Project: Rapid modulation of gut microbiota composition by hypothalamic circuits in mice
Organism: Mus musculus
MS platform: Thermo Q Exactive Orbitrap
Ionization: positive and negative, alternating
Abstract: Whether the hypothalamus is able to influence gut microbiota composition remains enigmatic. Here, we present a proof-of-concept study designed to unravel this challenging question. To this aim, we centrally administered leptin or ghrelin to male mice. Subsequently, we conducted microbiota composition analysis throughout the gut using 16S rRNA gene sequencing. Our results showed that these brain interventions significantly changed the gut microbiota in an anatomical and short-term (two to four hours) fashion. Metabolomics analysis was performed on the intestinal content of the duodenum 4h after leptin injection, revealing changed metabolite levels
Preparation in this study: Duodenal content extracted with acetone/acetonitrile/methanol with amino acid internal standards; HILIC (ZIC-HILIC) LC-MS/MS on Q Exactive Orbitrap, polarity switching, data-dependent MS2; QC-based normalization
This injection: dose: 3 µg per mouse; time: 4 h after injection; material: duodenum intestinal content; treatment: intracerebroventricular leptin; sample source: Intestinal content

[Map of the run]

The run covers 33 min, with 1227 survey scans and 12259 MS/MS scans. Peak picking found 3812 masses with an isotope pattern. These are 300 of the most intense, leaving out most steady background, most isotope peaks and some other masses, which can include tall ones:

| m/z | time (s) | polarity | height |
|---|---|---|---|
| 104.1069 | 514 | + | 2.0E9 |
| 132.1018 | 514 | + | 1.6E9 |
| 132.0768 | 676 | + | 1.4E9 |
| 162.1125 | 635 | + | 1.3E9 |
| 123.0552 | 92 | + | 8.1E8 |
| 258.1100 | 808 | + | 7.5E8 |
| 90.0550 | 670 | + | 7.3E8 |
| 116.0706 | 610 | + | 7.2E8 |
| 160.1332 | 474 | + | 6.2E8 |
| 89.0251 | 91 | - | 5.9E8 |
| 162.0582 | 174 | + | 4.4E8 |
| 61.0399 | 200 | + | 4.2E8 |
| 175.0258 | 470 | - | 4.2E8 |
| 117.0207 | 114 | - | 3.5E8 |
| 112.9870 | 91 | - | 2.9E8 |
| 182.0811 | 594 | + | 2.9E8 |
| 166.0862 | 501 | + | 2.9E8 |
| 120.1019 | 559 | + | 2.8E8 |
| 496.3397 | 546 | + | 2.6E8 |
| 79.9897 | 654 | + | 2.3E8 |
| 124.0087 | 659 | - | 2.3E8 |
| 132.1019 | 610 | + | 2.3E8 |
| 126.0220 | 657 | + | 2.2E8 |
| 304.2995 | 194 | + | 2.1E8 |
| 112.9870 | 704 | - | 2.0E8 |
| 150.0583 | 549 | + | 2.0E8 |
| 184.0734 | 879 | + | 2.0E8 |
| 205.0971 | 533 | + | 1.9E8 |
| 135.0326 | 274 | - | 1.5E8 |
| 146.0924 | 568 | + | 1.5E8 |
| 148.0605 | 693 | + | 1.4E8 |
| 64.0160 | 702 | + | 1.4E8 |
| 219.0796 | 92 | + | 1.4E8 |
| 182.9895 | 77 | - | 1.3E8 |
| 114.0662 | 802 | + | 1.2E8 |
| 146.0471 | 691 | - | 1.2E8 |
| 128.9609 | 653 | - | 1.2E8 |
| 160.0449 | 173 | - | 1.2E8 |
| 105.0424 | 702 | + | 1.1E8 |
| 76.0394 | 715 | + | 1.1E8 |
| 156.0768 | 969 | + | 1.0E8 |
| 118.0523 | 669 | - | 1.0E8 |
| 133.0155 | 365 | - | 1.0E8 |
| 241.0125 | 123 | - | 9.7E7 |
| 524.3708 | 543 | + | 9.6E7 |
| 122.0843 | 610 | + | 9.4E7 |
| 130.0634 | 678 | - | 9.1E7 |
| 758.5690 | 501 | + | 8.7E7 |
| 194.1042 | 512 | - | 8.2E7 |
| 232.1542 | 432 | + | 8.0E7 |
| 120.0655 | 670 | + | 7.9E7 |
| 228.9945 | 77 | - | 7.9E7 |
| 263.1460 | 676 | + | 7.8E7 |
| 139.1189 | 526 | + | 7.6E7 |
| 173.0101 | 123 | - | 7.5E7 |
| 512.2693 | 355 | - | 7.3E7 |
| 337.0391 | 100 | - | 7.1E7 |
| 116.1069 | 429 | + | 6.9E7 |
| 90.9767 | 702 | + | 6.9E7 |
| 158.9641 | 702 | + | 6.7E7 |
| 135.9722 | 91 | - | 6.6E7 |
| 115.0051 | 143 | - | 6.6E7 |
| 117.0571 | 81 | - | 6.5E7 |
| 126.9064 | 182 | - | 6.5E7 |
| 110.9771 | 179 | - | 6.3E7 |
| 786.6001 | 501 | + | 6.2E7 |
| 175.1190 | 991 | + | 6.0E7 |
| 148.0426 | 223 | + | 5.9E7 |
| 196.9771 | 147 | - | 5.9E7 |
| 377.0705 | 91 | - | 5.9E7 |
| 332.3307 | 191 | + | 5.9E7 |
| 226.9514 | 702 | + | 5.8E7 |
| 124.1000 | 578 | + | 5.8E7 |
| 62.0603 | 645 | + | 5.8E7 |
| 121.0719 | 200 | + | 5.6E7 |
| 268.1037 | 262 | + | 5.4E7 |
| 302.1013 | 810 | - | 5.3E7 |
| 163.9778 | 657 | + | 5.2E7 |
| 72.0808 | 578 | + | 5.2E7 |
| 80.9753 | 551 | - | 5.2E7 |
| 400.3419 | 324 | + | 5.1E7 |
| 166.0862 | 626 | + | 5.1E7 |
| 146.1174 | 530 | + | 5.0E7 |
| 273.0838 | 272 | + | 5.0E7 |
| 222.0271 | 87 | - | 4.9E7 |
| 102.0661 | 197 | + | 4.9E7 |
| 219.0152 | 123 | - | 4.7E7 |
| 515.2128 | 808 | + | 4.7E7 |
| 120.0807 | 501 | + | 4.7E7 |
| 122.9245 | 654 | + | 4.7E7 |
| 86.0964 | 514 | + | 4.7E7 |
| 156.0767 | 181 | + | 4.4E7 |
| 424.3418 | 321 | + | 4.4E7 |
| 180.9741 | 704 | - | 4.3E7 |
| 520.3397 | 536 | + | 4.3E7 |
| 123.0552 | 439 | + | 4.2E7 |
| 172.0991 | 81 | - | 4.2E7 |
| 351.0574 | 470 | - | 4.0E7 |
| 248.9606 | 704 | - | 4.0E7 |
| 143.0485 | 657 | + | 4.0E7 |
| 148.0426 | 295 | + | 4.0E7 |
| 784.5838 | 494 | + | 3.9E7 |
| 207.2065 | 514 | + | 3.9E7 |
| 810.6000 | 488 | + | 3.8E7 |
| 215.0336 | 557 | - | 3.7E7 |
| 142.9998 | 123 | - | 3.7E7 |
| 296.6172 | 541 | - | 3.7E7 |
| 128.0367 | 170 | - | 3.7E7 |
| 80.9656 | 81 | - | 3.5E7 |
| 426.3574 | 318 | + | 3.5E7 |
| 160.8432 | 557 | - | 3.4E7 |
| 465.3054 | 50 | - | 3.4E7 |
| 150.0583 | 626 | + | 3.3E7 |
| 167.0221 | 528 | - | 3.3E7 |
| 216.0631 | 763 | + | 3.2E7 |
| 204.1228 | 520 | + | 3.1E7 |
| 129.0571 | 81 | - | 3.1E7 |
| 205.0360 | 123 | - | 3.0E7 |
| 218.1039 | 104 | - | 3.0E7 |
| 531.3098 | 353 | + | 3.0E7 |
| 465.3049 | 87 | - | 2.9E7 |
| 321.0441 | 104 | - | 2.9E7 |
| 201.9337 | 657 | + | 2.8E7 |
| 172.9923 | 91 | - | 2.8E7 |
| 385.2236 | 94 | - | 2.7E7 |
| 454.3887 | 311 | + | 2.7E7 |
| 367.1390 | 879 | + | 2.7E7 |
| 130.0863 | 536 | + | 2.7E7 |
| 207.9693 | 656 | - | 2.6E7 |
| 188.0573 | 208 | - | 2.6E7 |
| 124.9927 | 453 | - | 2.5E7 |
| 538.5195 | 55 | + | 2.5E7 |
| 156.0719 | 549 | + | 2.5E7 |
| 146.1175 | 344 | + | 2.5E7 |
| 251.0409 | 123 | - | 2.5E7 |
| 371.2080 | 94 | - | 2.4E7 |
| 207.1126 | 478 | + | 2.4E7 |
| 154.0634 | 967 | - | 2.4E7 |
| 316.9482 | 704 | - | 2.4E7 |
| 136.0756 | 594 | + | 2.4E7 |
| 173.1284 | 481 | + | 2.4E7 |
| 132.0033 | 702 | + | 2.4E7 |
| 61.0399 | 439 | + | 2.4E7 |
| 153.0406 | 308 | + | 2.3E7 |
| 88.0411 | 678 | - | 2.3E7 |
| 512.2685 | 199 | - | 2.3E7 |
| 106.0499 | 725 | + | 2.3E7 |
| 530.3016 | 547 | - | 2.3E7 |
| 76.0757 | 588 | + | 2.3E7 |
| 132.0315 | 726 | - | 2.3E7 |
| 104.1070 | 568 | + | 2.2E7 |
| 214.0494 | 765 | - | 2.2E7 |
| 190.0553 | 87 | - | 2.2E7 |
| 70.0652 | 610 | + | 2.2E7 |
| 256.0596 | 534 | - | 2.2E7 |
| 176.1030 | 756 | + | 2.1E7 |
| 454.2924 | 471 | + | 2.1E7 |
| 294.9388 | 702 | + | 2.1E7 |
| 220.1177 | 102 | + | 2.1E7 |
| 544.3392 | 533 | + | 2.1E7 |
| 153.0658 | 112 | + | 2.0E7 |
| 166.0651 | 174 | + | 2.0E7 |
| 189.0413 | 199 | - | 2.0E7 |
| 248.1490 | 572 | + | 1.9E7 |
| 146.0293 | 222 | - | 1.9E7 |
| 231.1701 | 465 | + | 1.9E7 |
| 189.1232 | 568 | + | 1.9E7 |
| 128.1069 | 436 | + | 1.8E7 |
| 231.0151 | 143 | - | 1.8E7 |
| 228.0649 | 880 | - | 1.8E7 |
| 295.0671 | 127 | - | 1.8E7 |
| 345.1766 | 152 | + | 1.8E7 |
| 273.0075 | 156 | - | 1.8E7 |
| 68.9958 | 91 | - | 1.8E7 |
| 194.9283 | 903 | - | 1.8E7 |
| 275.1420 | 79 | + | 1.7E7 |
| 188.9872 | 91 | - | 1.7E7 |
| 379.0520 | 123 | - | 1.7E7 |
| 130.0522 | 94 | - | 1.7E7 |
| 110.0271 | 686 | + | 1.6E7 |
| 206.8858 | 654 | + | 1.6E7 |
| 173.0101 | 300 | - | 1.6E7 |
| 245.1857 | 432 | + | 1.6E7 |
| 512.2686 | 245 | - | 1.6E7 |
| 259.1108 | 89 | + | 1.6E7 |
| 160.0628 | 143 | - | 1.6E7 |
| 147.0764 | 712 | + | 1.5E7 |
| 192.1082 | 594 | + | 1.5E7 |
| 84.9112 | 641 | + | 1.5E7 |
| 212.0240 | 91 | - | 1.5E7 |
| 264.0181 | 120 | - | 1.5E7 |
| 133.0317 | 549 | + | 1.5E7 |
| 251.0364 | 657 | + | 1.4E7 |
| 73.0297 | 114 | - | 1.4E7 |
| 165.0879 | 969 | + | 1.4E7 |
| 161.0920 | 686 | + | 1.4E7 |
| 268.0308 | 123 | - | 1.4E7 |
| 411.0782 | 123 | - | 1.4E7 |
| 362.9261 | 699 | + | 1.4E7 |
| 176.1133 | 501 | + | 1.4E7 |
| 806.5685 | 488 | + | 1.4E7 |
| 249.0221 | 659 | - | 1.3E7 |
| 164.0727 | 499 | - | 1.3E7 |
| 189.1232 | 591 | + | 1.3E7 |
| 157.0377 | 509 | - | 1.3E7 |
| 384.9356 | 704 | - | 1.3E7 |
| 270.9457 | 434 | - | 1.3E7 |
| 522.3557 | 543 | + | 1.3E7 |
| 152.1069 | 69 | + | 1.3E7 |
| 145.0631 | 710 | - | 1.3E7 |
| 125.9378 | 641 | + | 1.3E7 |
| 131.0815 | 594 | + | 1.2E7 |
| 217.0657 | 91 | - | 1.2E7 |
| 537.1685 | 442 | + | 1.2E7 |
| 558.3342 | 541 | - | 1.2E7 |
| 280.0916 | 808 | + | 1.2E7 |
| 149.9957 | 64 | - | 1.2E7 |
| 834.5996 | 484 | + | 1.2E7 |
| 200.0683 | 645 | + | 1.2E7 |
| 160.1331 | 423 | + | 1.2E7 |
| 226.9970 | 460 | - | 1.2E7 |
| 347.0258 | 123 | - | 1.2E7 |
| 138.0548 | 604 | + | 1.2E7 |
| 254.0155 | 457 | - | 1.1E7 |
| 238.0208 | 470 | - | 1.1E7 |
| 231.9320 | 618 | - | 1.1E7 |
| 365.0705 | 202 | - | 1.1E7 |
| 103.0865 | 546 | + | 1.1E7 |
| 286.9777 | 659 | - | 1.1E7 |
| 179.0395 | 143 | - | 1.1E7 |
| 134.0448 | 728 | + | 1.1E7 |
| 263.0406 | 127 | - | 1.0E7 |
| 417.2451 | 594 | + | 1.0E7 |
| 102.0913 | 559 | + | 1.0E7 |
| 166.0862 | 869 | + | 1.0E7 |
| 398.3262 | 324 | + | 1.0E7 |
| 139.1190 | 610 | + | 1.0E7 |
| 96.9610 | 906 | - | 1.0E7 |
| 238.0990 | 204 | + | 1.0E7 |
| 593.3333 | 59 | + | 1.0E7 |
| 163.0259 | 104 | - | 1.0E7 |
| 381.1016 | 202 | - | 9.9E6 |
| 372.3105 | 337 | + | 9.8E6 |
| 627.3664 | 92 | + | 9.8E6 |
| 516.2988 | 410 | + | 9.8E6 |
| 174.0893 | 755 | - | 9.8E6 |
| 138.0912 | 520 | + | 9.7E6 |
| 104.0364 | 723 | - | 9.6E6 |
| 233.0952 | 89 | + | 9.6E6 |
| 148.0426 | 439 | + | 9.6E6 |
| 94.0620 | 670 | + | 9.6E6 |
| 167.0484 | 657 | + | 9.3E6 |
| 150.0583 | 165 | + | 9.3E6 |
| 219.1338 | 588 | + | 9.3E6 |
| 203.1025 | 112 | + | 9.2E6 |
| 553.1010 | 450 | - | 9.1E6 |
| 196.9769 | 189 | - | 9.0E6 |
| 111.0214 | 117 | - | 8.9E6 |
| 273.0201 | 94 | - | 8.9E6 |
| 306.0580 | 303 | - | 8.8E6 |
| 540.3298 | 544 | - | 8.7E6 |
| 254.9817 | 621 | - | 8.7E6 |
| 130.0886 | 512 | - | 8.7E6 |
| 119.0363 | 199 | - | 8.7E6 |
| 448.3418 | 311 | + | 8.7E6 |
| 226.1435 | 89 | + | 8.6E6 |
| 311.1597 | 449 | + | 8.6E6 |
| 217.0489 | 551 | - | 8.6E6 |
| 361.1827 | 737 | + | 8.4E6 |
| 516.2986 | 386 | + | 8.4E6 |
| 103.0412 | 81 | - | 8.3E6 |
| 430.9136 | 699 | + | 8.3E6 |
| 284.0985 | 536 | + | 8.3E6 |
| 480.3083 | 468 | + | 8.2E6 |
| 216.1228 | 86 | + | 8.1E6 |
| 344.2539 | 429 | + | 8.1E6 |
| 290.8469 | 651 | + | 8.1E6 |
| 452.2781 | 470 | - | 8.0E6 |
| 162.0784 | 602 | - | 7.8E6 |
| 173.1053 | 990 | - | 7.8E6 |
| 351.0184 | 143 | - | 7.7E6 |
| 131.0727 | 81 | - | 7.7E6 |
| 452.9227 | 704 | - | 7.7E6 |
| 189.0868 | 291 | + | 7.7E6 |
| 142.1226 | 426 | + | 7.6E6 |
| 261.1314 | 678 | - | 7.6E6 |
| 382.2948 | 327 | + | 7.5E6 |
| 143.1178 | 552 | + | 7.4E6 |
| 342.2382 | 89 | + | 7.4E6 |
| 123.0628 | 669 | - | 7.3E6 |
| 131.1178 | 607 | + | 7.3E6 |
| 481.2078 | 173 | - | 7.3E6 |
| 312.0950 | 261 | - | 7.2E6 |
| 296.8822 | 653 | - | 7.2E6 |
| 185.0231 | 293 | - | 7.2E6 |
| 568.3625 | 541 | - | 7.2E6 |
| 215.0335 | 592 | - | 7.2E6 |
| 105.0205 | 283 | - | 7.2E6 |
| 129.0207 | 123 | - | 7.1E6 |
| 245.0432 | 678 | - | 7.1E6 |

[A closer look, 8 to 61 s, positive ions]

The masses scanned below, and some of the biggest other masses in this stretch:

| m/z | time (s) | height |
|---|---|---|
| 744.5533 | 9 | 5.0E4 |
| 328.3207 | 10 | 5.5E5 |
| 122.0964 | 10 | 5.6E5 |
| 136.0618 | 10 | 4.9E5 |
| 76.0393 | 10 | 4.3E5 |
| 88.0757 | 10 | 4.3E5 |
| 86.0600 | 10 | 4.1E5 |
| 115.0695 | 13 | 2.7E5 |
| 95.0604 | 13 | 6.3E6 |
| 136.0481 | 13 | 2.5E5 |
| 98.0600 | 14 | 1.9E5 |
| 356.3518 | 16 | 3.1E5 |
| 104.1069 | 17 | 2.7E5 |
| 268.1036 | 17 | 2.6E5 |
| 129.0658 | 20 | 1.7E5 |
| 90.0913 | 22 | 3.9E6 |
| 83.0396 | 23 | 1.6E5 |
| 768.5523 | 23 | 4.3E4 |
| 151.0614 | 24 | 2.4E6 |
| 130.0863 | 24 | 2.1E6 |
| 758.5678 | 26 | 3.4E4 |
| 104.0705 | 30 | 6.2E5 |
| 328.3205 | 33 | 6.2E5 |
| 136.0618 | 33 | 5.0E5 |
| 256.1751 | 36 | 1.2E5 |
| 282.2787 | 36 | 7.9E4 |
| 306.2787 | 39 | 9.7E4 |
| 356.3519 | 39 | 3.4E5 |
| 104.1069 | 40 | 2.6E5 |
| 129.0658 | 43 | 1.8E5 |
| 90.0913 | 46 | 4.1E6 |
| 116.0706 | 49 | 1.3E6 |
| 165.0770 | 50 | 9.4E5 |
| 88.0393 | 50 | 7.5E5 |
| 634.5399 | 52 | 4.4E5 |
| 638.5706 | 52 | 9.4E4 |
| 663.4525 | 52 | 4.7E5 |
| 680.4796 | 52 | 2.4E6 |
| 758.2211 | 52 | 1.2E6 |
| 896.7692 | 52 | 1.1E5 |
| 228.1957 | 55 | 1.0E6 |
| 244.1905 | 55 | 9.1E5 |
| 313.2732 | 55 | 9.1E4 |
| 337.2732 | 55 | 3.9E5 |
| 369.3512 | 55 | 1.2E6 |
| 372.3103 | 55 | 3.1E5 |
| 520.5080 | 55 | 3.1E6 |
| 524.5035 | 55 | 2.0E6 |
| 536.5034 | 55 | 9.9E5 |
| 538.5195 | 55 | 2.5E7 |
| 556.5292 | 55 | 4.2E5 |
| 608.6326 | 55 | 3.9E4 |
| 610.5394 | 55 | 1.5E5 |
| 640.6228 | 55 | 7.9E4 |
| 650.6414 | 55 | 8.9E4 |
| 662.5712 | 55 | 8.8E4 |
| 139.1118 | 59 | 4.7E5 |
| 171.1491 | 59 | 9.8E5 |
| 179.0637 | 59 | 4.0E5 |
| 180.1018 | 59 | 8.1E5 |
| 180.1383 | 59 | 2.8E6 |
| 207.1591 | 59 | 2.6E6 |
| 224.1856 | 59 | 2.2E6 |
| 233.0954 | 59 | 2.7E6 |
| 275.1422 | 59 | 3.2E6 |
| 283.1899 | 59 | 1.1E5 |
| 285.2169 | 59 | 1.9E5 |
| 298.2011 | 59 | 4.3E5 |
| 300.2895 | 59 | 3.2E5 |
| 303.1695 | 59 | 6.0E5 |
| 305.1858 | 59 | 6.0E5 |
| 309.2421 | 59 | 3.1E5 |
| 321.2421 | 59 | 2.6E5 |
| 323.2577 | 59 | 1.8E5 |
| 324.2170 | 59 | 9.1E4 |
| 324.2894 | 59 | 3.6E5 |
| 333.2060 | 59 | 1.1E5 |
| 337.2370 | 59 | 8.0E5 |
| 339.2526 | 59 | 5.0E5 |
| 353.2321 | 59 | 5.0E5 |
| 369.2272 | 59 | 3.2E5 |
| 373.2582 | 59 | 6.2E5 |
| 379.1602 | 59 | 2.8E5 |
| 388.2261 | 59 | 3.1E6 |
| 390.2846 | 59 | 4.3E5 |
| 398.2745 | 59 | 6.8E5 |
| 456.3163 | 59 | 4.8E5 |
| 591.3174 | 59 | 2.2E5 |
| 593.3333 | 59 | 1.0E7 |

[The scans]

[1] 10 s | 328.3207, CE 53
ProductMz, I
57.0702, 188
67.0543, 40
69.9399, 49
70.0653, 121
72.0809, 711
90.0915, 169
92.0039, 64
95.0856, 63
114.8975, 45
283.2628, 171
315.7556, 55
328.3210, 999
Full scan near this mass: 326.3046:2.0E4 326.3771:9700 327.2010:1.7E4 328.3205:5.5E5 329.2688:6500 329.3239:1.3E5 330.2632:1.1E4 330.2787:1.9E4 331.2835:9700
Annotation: Likely formula C20H41NO2 ([M+H]+, ion C20H42NO2+).
Possible structures for C20H41NO2 [M+H]+ (probability): 2-(dimethylamino)ethyl hexadecanoate, CCCCCCCCCCCCCCCC(=O)OCCN(C)C 16% | 1-(dimethylamino)ethyl hexadecanoate, CCCCCCCCCCCCCCCC(=O)OC(C)N(C)C 9% | not listed 75%
Peak formulas, by exact mass: 328.3210 precursor | 283.2628 C18H35O2+ (C2H7N lost) | 95.0856 C7H11+ | 90.0915 C4H12NO+ | 72.0809 C4H10N+ | 70.0653 C4H8N+ | 67.0543 C5H7+ | 57.0702 C4H9+

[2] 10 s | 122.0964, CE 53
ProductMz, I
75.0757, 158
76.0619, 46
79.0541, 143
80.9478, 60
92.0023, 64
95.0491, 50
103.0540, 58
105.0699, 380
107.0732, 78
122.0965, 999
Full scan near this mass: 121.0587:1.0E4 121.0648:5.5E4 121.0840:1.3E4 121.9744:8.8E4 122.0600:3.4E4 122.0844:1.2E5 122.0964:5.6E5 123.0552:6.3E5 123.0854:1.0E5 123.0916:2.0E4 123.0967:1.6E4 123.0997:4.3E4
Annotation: Composition C8H12N+; not identified further.
Peak formulas, by exact mass: 122.0965 precursor | 105.0699 C8H9+ (NH3 lost) | 79.0541 C6H7+ (C2H5N lost)

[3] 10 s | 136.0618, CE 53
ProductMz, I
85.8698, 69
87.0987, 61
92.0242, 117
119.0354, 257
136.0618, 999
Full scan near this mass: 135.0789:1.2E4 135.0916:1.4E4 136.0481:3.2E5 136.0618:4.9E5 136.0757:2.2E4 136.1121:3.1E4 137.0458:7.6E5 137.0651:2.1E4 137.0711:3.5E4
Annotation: Composition C5H6N5+; not identified further. Class: Imidazopyrimidines.
Peak formulas, by exact mass: 136.0618 precursor | 119.0354 C5H3N4+ (NH3 lost) | 92.0242 C4H2N3+ (CH4N2 lost)

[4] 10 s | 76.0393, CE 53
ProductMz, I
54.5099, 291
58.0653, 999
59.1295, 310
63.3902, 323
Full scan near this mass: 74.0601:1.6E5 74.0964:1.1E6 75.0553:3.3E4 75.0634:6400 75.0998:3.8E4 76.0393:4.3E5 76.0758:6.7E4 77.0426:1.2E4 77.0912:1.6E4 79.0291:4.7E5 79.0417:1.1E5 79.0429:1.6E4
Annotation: Composition C2H6NO2+; not identified further. This scan alone may not settle the call. Some main peaks are unassigned, so the spectrum may be mixed.

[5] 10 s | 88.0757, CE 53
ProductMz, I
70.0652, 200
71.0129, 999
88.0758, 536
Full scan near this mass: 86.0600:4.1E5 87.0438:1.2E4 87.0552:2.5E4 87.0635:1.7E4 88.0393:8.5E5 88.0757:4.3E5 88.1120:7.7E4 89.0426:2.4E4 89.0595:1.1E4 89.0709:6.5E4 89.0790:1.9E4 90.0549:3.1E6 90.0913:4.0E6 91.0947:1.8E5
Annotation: Likely formula C4H9NO ([M+H]+, ion C4H10NO+). Some main peaks are unassigned, so the spectrum may be mixed. The spectrum may be mixed.

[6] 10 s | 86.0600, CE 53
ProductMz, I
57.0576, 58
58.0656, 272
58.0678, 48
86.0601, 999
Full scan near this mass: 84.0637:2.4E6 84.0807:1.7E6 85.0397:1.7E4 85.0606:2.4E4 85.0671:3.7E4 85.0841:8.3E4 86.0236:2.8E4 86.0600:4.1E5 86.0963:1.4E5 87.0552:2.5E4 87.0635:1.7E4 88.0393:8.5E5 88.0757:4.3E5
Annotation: Likely formula C4H7NO ([M+H]+, ion C4H8NO+).
Possible structures for C4H7NO [M+H]+ (probability): Methacrylamide, C=C(C)C(N)=O 6% | 1,3-dimethylaziridin-2-one, CC1C(=O)N1C 3% | 1-(aziridin-1-yl)ethanone, CC(=O)N1CC1 3% | not listed 88%
Peak formulas, by exact mass: 86.0601 precursor | 58.0656 C3H8N+ (CO lost)

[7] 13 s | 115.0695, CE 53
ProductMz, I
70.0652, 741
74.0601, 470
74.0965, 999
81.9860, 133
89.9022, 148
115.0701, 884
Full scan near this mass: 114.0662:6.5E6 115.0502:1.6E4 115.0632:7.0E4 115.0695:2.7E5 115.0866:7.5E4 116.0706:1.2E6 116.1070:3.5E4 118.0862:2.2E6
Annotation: Composition C4H8N3O+; not identified further. The selected precursor is its M+1 isotope peak.

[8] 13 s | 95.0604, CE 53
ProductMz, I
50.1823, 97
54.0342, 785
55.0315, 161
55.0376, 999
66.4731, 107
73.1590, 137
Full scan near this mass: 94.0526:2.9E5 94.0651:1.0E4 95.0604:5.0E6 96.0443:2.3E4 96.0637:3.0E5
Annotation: Composition C5H7N2+; not identified further. Some main peaks are unassigned, so the spectrum may be mixed.

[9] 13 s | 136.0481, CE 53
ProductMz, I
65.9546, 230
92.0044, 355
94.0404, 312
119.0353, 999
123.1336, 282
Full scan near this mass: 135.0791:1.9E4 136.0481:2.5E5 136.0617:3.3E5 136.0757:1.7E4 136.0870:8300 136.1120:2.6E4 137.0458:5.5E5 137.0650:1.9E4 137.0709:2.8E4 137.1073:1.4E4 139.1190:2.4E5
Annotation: Composition C4H7N3NaO+; not identified further. This ion alone may not settle the call. The spectrum may be mixed.

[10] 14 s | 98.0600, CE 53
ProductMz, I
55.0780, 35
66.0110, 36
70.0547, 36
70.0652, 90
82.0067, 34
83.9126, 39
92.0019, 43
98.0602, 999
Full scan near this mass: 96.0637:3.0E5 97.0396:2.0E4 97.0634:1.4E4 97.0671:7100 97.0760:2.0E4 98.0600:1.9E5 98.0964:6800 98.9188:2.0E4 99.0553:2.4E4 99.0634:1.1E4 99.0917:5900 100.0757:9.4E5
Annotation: Likely formula C5H7NO ([M+H]+, ion C5H8NO+).

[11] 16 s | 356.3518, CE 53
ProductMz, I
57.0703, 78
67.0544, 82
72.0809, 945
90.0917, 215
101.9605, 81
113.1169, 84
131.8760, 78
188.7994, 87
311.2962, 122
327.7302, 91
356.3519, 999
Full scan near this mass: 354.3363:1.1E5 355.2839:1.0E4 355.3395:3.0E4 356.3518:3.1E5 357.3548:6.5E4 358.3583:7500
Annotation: Likely formula C22H45NO2 ([M+H]+, ion C22H46NO2+). Class: Fatty Acyls.
Possible structures for C22H45NO2 [M+H]+ (probability): 2-(dimethylamino)ethyl octadecanoate, CCCCCCCCCCCCCCCCCC(=O)OCCN(C)C 28% | 1-(dimethylamino)ethyl octadecanoate, CCCCCCCCCCCCCCCCCC(=O)OC(C)N(C)C 4% | not listed 68%
Peak formulas, by exact mass: 356.3519 precursor | 90.0917 C4H12NO+ | 72.0809 C4H10N+ | 67.0544 C5H7+ | 57.0703 C4H9+

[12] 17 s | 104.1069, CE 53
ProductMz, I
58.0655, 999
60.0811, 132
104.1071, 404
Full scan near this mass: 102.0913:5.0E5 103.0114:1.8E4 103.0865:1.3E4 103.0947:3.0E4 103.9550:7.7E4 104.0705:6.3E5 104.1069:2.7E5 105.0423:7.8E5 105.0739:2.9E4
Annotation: Composition C5H14NO+; not identified further. Class: Organonitrogen compounds.
Peak formulas, by exact mass: 104.1071 precursor | 60.0811 C3H10N+ (C2H4O lost) | 58.0655 C3H8N+ (C2H6O lost)

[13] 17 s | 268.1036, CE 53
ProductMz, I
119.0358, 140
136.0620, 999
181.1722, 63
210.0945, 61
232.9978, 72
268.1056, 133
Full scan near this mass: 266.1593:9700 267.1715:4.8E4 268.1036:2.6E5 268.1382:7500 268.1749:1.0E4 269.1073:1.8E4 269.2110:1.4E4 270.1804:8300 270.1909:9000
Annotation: [M+H]+ of C10H13N5O4; a weak lead is Adenosine, Nc1ncnc2c1ncn2C1OC(CO)C(O)C1O or something close to it.
Possible structures for C10H13N5O4 [M+H]+ (probability): Adenosine, Nc1ncnc2c1ncn2C1OC(CO)C(O)C1O 34% | not listed 66%
Peak formulas, by exact mass: 268.1056 precursor | 136.0620 C5H6N5+ | 119.0358 C5H3N4+

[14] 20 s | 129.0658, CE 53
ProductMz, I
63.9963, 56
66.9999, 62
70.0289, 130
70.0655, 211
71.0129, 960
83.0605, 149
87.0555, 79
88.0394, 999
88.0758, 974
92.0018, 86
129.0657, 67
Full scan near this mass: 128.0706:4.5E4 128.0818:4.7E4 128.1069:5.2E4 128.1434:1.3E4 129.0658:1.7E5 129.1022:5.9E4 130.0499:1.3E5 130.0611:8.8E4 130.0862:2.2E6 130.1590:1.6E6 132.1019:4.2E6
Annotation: Composition C5H9N2O2+; not identified further. Class: Carboxylic acids and derivatives.
Peak formulas, by exact mass: 129.0657 precursor | 88.0394 C3H6NO2+ (C2H3N lost) | 87.0555 C3H7N2O+ (C2H2O lost) | 83.0605 C4H7N2+ (CH2O2 lost) | 71.0129 C3H3O2+ (C2H6N2 lost) | 70.0655 C4H8N+ (CHNO2 lost) | 70.0289 C3H4NO+ (C2H5NO lost)

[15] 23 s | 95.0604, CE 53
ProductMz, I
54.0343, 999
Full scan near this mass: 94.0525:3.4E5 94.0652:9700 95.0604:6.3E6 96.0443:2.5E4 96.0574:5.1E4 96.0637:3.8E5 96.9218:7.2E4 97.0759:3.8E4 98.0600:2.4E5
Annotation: Composition C5H7N2+; not identified further.
Peak formulas, by exact mass: 54.0343 C3H4N+ (C2H3N lost)

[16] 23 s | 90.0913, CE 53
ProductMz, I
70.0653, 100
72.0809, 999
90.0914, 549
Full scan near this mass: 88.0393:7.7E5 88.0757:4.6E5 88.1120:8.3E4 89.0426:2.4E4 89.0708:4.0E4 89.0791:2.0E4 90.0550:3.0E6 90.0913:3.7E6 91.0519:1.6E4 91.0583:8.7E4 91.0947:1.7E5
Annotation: Composition C4H12NO+; not identified further. Possibly formed in the source.
Peak formulas, by exact mass: 90.0914 precursor | 72.0809 C4H10N+ (H2O lost)

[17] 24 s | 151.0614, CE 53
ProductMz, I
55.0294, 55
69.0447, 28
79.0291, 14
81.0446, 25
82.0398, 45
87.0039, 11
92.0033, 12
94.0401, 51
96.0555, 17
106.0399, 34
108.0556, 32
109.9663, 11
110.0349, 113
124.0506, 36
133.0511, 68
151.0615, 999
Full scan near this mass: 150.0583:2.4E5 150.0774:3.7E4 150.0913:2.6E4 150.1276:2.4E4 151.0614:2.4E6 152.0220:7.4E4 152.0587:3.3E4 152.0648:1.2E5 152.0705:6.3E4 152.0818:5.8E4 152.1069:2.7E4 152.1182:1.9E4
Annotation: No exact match. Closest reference: Hypoxanthine, O=c1[nH]cnc2[nH]cnc12 ([M+H]+ 137.0458), shifted by +14.0157 (+CH2). Likely C6H6N4O, observed as [M+H]+. The link is tentative.
Peak formulas, by exact mass: 151.0615 precursor | 133.0511 C6H5N4+ (H2O lost) | 124.0506 C5H6N3O+ (HCN lost) | 110.0349 C4H4N3O+ (C2H3N lost) | 108.0556 C5H6N3+ (HNCO lost) | 106.0399 C5H4N3+ (CH3NO lost) | 96.0555 C4H6N3+ (C2HNO lost) | 94.0401 C4H4N3+ (C2H3NO lost) | 82.0398 C3H4N3+ (C3H3NO lost) | 81.0446 C4H5N2+ (C2H2N2O lost) | 79.0291 C4H3N2+ (C2H4N2O lost) | 69.0447 C3H5N2+ (C3H2N2O lost) | 55.0294 C2H3N2+ (C4H4N2O lost)

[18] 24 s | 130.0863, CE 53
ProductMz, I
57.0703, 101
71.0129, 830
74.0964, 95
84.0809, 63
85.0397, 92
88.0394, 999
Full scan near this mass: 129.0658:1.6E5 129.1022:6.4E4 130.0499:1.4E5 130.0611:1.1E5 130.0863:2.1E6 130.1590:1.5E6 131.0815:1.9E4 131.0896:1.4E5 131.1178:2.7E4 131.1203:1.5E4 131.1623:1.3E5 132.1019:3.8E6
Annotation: Likely formula C6H11NO2 ([M+H]+, ion C6H12NO2+).
Possible structures for C6H11NO2 [M+H]+ (probability): CC(C)NC(=O)C=CO (in silico) 9% | 3-propoxyprop-2-enamide, CCCOC=CC(N)=O 3% | 3-hydroxy-N-propylprop-2-enamide, CCCNC(=O)C=CO 3% | not listed 85%
Peak formulas, by exact mass: 88.0394 C3H6NO2+ (C3H6 lost) | 84.0809 C5H10N+ (CH2O2 lost) | 74.0964 C4H12N+ (C2O2 lost) | 71.0129 C3H3O2+ (C3H9N lost) | 57.0703 C4H9+ (C2H3NO2 lost)

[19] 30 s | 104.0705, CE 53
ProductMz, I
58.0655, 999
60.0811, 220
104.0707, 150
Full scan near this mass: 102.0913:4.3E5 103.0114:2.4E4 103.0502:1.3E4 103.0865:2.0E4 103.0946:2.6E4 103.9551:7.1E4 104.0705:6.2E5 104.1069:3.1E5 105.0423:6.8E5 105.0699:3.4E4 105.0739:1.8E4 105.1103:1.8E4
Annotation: Likely formula C4H9NO2 ([M+H]+, ion C4H10NO2+). Class: Carboxylic acids and derivatives.
Possible structures for C4H9NO2 [M+H]+ (probability): 2-aminobutyric acid, CCC(N)C(=O)O 12% | Dimethylglycine, CN(C)CC(=O)O 7% | N-Ethylglycine, CCNCC(=O)O 5% | N-Methyl-alanine, CNC(C)C(=O)O 3% | not listed 73%
Peak formulas, by exact mass: 104.0707 precursor | 60.0811 C3H10N+ (CO2 lost) | 58.0655 C3H8N+ (CH2O2 lost)

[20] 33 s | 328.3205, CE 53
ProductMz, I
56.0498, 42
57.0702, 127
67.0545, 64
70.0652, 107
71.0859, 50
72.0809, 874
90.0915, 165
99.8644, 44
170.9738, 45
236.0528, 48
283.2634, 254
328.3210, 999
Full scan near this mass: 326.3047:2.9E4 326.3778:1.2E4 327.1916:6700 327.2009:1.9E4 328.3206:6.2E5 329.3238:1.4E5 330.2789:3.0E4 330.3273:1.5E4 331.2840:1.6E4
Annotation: Likely formula C20H41NO2 ([M+H]+, ion C20H42NO2+). Class: Fatty Acyls.
Possible structures for C20H41NO2 [M+H]+ (probability): 2-(dimethylamino)ethyl hexadecanoate, CCCCCCCCCCCCCCCC(=O)OCCN(C)C 16% | 1-(dimethylamino)ethyl hexadecanoate, CCCCCCCCCCCCCCCC(=O)OC(C)N(C)C 9% | not listed 75%
Peak formulas, by exact mass: 328.3210 precursor | 283.2634 C18H35O2+ (C2H7N lost) | 90.0915 C4H12NO+ | 72.0809 C4H10N+ | 71.0859 C5H11+ | 70.0652 C4H8N+ | 67.0545 C5H7+ | 57.0702 C4H9+ | 56.0498 C3H6N+

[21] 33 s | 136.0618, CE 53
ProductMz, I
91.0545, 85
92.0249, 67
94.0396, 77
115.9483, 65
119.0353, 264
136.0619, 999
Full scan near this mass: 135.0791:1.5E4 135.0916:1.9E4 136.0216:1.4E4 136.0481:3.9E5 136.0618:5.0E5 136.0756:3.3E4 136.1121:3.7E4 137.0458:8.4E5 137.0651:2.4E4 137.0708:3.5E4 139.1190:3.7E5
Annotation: Composition C5H6N5+; not identified further. Class: Imidazopyrimidines.
Peak formulas, by exact mass: 136.0619 precursor | 119.0353 C5H3N4+ (NH3 lost) | 94.0396 C4H4N3+ (CH2N2 lost) | 92.0249 C4H2N3+ (CH4N2 lost)

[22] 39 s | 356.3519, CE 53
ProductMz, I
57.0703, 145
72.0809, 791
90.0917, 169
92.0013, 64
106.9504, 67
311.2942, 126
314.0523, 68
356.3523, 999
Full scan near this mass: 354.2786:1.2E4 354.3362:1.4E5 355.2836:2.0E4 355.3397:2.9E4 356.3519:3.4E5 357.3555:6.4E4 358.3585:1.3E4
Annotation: Likely formula C22H45NO2 ([M+H]+, ion C22H46NO2+). Class: Fatty Acyls.
Possible structures for C22H45NO2 [M+H]+ (probability): 2-(dimethylamino)ethyl octadecanoate, CCCCCCCCCCCCCCCCCC(=O)OCCN(C)C 28% | 1-(dimethylamino)ethyl octadecanoate, CCCCCCCCCCCCCCCCCC(=O)OC(C)N(C)C 4% | not listed 68%
Peak formulas, by exact mass: 356.3523 precursor | 311.2942 C20H39O2+ (C2H7N lost) | 90.0917 C4H12NO+ | 72.0809 C4H10N+ | 57.0703 C4H9+

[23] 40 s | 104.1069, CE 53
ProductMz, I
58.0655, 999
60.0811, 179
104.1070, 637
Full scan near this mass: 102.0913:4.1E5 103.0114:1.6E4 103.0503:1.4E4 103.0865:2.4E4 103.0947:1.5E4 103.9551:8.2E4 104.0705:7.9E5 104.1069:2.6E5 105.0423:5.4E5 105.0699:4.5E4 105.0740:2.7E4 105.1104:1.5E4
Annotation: Composition C5H14NO+; not identified further. Class: Organonitrogen compounds.
Peak formulas, by exact mass: 104.1070 precursor | 60.0811 C3H10N+ (C2H4O lost) | 58.0655 C3H8N+ (C2H6O lost)

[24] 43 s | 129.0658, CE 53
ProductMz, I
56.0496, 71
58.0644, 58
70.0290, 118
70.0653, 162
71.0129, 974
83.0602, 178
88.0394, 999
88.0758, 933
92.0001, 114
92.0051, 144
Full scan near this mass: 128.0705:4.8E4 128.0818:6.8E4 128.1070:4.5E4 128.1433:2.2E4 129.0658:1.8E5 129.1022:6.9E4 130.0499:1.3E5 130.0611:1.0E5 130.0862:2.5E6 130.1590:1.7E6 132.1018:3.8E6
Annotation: Composition C5H9N2O2+; not identified further. Class: Carboxylic acids and derivatives.
Peak formulas, by exact mass: 88.0394 C3H6NO2+ (C2H3N lost) | 83.0602 C4H7N2+ (CH2O2 lost) | 71.0129 C3H3O2+ (C2H6N2 lost) | 70.0653 C4H8N+ (CHNO2 lost) | 70.0290 C3H4NO+ (C2H5NO lost) | 58.0644 C3H8N+ (C2HNO2 lost) | 56.0496 C3H6N+ (C2H3NO2 lost)

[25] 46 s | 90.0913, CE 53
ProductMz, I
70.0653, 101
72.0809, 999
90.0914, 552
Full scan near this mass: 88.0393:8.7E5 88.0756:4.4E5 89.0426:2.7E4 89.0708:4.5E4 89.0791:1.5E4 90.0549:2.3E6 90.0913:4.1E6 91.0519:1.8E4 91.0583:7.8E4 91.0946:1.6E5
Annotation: Composition C4H12NO+; not identified further. Class: Organonitrogen compounds. Possibly formed in the source.
Peak formulas, by exact mass: 90.0914 precursor | 72.0809 C4H10N+ (H2O lost)

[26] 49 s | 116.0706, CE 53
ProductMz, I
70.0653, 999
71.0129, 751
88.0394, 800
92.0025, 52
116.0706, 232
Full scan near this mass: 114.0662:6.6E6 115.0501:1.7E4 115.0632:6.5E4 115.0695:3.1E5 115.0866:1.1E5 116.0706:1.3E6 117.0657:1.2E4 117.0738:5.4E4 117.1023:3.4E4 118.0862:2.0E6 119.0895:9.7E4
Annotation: Likely formula C5H9NO2 ([M+H]+, ion C5H10NO2+).
Peak formulas, by exact mass: 116.0706 precursor | 88.0394 C3H6NO2+ (C2H4 lost) | 71.0129 C3H3O2+ (C2H7N lost) | 70.0653 C4H8N+ (CH2O2 lost)

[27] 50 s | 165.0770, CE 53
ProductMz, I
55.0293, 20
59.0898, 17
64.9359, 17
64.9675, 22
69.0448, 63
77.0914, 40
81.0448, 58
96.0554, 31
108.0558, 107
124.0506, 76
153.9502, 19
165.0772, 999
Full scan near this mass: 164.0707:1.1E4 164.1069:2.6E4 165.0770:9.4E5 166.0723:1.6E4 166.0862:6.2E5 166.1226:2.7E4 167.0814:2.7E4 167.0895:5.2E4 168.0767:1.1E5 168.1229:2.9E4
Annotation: Composition C7H9N4O+; not identified further.
Peak formulas, by exact mass: 165.0772 precursor | 124.0506 C5H6N3O+ (C2H3N lost) | 108.0558 C5H6N3+ (C2H3NO lost) | 96.0554 C4H6N3+ (C3H3NO lost) | 81.0448 C4H5N2+ (C3H4N2O lost) | 69.0448 C3H5N2+ (C4H4N2O lost) | 55.0293 C2H3N2+

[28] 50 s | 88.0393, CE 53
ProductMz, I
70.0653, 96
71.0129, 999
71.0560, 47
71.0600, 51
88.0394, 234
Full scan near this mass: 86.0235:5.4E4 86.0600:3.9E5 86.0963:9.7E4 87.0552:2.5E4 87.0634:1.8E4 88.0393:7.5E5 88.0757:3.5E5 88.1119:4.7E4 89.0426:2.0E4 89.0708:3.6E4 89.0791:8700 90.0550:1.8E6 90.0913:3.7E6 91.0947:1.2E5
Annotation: Composition C3H6NO2+; not identified further.
Peak formulas, by exact mass: 88.0394 precursor | 71.0129 C3H3O2+ (NH3 lost)

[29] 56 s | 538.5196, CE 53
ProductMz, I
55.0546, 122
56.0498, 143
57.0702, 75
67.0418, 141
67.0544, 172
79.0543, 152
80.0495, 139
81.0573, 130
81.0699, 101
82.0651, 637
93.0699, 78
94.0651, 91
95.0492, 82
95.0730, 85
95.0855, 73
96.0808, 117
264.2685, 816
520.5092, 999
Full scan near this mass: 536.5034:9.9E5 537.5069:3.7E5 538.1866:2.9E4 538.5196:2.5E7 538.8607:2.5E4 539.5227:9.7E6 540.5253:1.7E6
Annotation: Lipid: Cer 18:1;O2/16:0 (C34H67NO3, [M+H]+).
Peak formulas, by exact mass: 520.5092 C34H66NO2+ (H2O lost) | 264.2685 C18H34N+ | 96.0808 C6H10N+ | 95.0855 C7H11+ | 95.0492 C6H7O+ | 94.0651 C6H8N+ | 93.0699 C7H9+ | 82.0651 C5H8N+ | 81.0699 C6H9+ | 80.0495 C5H6N+ | 79.0543 C6H7+ | 67.0544 C5H7+ | 57.0702 C4H9+ | 56.0498 C3H6N+ | 55.0546 C4H7+

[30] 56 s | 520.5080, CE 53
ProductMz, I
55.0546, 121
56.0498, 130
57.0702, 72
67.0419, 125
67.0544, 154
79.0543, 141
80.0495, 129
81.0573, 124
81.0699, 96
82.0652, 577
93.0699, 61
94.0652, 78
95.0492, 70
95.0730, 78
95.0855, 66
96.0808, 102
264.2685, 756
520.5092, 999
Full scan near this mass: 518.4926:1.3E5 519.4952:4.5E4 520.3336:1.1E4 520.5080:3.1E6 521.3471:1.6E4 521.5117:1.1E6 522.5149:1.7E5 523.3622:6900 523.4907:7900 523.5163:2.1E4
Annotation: Appears at about the same time as scan 29, and together they fit one molecule, C34H67NO3, as [M+H]+ there and [M+H-H2O]+ here. That would make the ion C34H66NO2+.
Peak formulas, by exact mass: 520.5092 precursor | 264.2685 C18H34N+ | 96.0808 C6H10N+ | 95.0855 C7H11+ | 95.0492 C6H7O+ | 94.0652 C6H8N+ | 93.0699 C7H9+ | 82.0652 C5H8N+ | 81.0699 C6H9+ | 80.0495 C5H6N+ | 79.0543 C6H7+ | 67.0544 C5H7+ | 57.0702 C4H9+ | 56.0498 C3H6N+ | 55.0546 C4H7+

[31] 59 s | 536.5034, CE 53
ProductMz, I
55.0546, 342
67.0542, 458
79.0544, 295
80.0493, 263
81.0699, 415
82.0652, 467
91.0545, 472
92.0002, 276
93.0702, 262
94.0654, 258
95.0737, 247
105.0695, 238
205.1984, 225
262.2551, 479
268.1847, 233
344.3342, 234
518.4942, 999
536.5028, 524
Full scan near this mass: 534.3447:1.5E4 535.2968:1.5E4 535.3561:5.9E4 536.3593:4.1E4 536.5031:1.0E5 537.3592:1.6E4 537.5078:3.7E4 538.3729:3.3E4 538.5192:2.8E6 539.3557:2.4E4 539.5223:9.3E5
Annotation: Best ion formula, uncertain: C34H66NO3+.
Peak formulas, by exact mass: 536.5028 precursor | 518.4942 C34H64NO2+ (H2O lost) | 105.0695 C8H9+ | 94.0654 C6H8N+ | 93.0702 C7H9+ | 91.0545 C7H7+ | 82.0652 C5H8N+ | 81.0699 C6H9+ | 80.0493 C5H6N+ | 79.0544 C6H7+ | 67.0542 C5H7+ | 55.0546 C4H7+

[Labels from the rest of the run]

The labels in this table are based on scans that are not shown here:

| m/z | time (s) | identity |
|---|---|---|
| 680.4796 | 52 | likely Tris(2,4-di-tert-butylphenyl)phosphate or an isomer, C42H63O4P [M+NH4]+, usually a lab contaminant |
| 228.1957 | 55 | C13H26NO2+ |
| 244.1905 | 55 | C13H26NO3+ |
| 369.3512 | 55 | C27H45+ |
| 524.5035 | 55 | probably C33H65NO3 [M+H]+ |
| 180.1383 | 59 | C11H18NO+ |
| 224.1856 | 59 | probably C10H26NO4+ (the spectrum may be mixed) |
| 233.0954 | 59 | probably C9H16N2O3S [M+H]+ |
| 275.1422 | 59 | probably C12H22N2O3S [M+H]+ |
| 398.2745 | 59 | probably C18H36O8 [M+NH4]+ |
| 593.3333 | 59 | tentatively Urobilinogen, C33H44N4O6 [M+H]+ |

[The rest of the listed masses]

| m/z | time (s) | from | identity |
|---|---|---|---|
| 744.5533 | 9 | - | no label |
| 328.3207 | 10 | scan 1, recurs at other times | probably C20H41NO2 [M+H]+ (perhaps background, or a peak's tail) |
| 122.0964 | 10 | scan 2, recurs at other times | C8H12N+ (perhaps background, or a peak's tail) |
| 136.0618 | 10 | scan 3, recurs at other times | C5H6N5+ (perhaps background, or a peak's tail) |
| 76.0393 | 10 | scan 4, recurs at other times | probably C2H6NO2+ (the spectrum may be mixed) (perhaps background, or a peak's tail) |
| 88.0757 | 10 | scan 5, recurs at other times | probably C4H9NO [M+H]+ (the spectrum may be mixed) (perhaps background, or a peak's tail) |
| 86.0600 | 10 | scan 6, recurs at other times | probably C4H7NO [M+H]+ (perhaps background, or a peak's tail) |
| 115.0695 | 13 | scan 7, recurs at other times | perhaps an isotope peak of C4H8N3O+ (perhaps background, or a peak's tail) |
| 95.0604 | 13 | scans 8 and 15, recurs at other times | probably C5H7N2+ (the spectrum may be mixed) (perhaps background, or a peak's tail) |
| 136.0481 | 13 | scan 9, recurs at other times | probably C4H7N3NaO+ (the spectrum may be mixed) (perhaps background, or a peak's tail) |
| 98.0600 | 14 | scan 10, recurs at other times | probably C5H7NO [M+H]+ (perhaps background, or a peak's tail) |
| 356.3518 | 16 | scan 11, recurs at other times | probably C22H45NO2 [M+H]+ (perhaps background, or a peak's tail) |
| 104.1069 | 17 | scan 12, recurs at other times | C5H14NO+ (perhaps background, or a peak's tail) |
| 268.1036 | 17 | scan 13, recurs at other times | tentatively Adenosine or an isomer, C10H13N5O4 [M+H]+ (perhaps background, or a peak's tail) |
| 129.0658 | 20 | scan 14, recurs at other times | C5H9N2O2+ (perhaps background, or a peak's tail) |
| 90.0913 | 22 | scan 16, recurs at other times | C4H12NO+ (perhaps background, or a peak's tail) |
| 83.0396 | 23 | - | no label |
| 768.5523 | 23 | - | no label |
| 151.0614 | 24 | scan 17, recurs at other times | probably C6H6N4O [M+H]+ (perhaps background, or a peak's tail) |
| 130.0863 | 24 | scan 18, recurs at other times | probably C6H11NO2 [M+H]+ (perhaps background, or a peak's tail) |
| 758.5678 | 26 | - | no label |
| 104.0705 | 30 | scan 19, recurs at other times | probably C4H9NO2 [M+H]+ (perhaps background, or a peak's tail) |
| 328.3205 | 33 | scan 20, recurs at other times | probably C20H41NO2 [M+H]+ (perhaps background, or a peak's tail) |
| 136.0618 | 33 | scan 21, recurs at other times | C5H6N5+ (perhaps background, or a peak's tail) |
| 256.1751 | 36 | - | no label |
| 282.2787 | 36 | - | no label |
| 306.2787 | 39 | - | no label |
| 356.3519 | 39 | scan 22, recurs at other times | probably C22H45NO2 [M+H]+ (perhaps background, or a peak's tail) |
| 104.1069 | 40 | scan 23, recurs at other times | C5H14NO+ (perhaps background, or a peak's tail) |
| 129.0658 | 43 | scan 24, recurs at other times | C5H9N2O2+ (perhaps background, or a peak's tail) |
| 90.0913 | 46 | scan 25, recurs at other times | C4H12NO+ (perhaps background, or a peak's tail) |
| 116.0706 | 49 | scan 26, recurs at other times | probably C5H9NO2 [M+H]+ (perhaps background, or a peak's tail) |
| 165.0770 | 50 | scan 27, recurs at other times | C7H9N4O+ (perhaps background, or a peak's tail) |
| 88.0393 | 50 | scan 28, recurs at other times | C3H6NO2+ (perhaps background, or a peak's tail) |
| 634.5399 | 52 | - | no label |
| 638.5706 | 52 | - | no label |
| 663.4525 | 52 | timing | probably [M+H]+ of the molecule that gives 680.4796 (likely Tris(2,4-di-tert-butylphenyl)phosphate or an isomer), usually a lab contaminant |
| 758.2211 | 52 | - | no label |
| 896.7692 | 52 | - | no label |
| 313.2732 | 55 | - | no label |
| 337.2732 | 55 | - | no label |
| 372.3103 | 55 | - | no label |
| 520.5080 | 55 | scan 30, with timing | probably [M+H-H2O]+ of the molecule that gives 538.5195 (Cer 18:1;O2/16:0) |
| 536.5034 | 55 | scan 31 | tentatively C34H66NO3+ |
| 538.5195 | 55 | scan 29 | Cer 18:1;O2/16:0, C34H67NO3 [M+H]+ |
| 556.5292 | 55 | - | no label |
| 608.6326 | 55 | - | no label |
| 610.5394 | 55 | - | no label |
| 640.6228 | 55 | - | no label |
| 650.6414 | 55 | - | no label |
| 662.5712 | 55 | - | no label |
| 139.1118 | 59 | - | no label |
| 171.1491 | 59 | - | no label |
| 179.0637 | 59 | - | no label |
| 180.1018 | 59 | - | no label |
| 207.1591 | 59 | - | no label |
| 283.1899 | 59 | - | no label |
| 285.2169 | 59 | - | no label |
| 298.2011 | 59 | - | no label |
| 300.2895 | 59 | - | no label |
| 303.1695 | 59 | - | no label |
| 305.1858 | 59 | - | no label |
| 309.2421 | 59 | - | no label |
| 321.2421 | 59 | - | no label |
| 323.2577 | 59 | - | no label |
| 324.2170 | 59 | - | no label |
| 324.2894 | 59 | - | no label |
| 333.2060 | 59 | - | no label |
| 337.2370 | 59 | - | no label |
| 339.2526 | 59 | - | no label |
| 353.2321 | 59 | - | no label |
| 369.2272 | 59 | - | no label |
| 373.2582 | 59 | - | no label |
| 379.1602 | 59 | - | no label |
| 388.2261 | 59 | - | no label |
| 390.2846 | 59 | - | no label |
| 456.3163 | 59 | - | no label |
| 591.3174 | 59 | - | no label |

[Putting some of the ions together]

- At 52 s, 2 masses probably come from one molecule, likely Tris(2,4-di-tert-butylphenyl)phosphate or an isomer (C42H63O4P), usually a lab contaminant: 680.4796 [M+NH4]+ and 663.4525 [M+H]+.
- At 55 s, 2 masses probably come from one molecule, Cer 18:1;O2/16:0 (C34H67NO3): 538.5195 [M+H]+ and 520.5080 [M+H-H2O]+.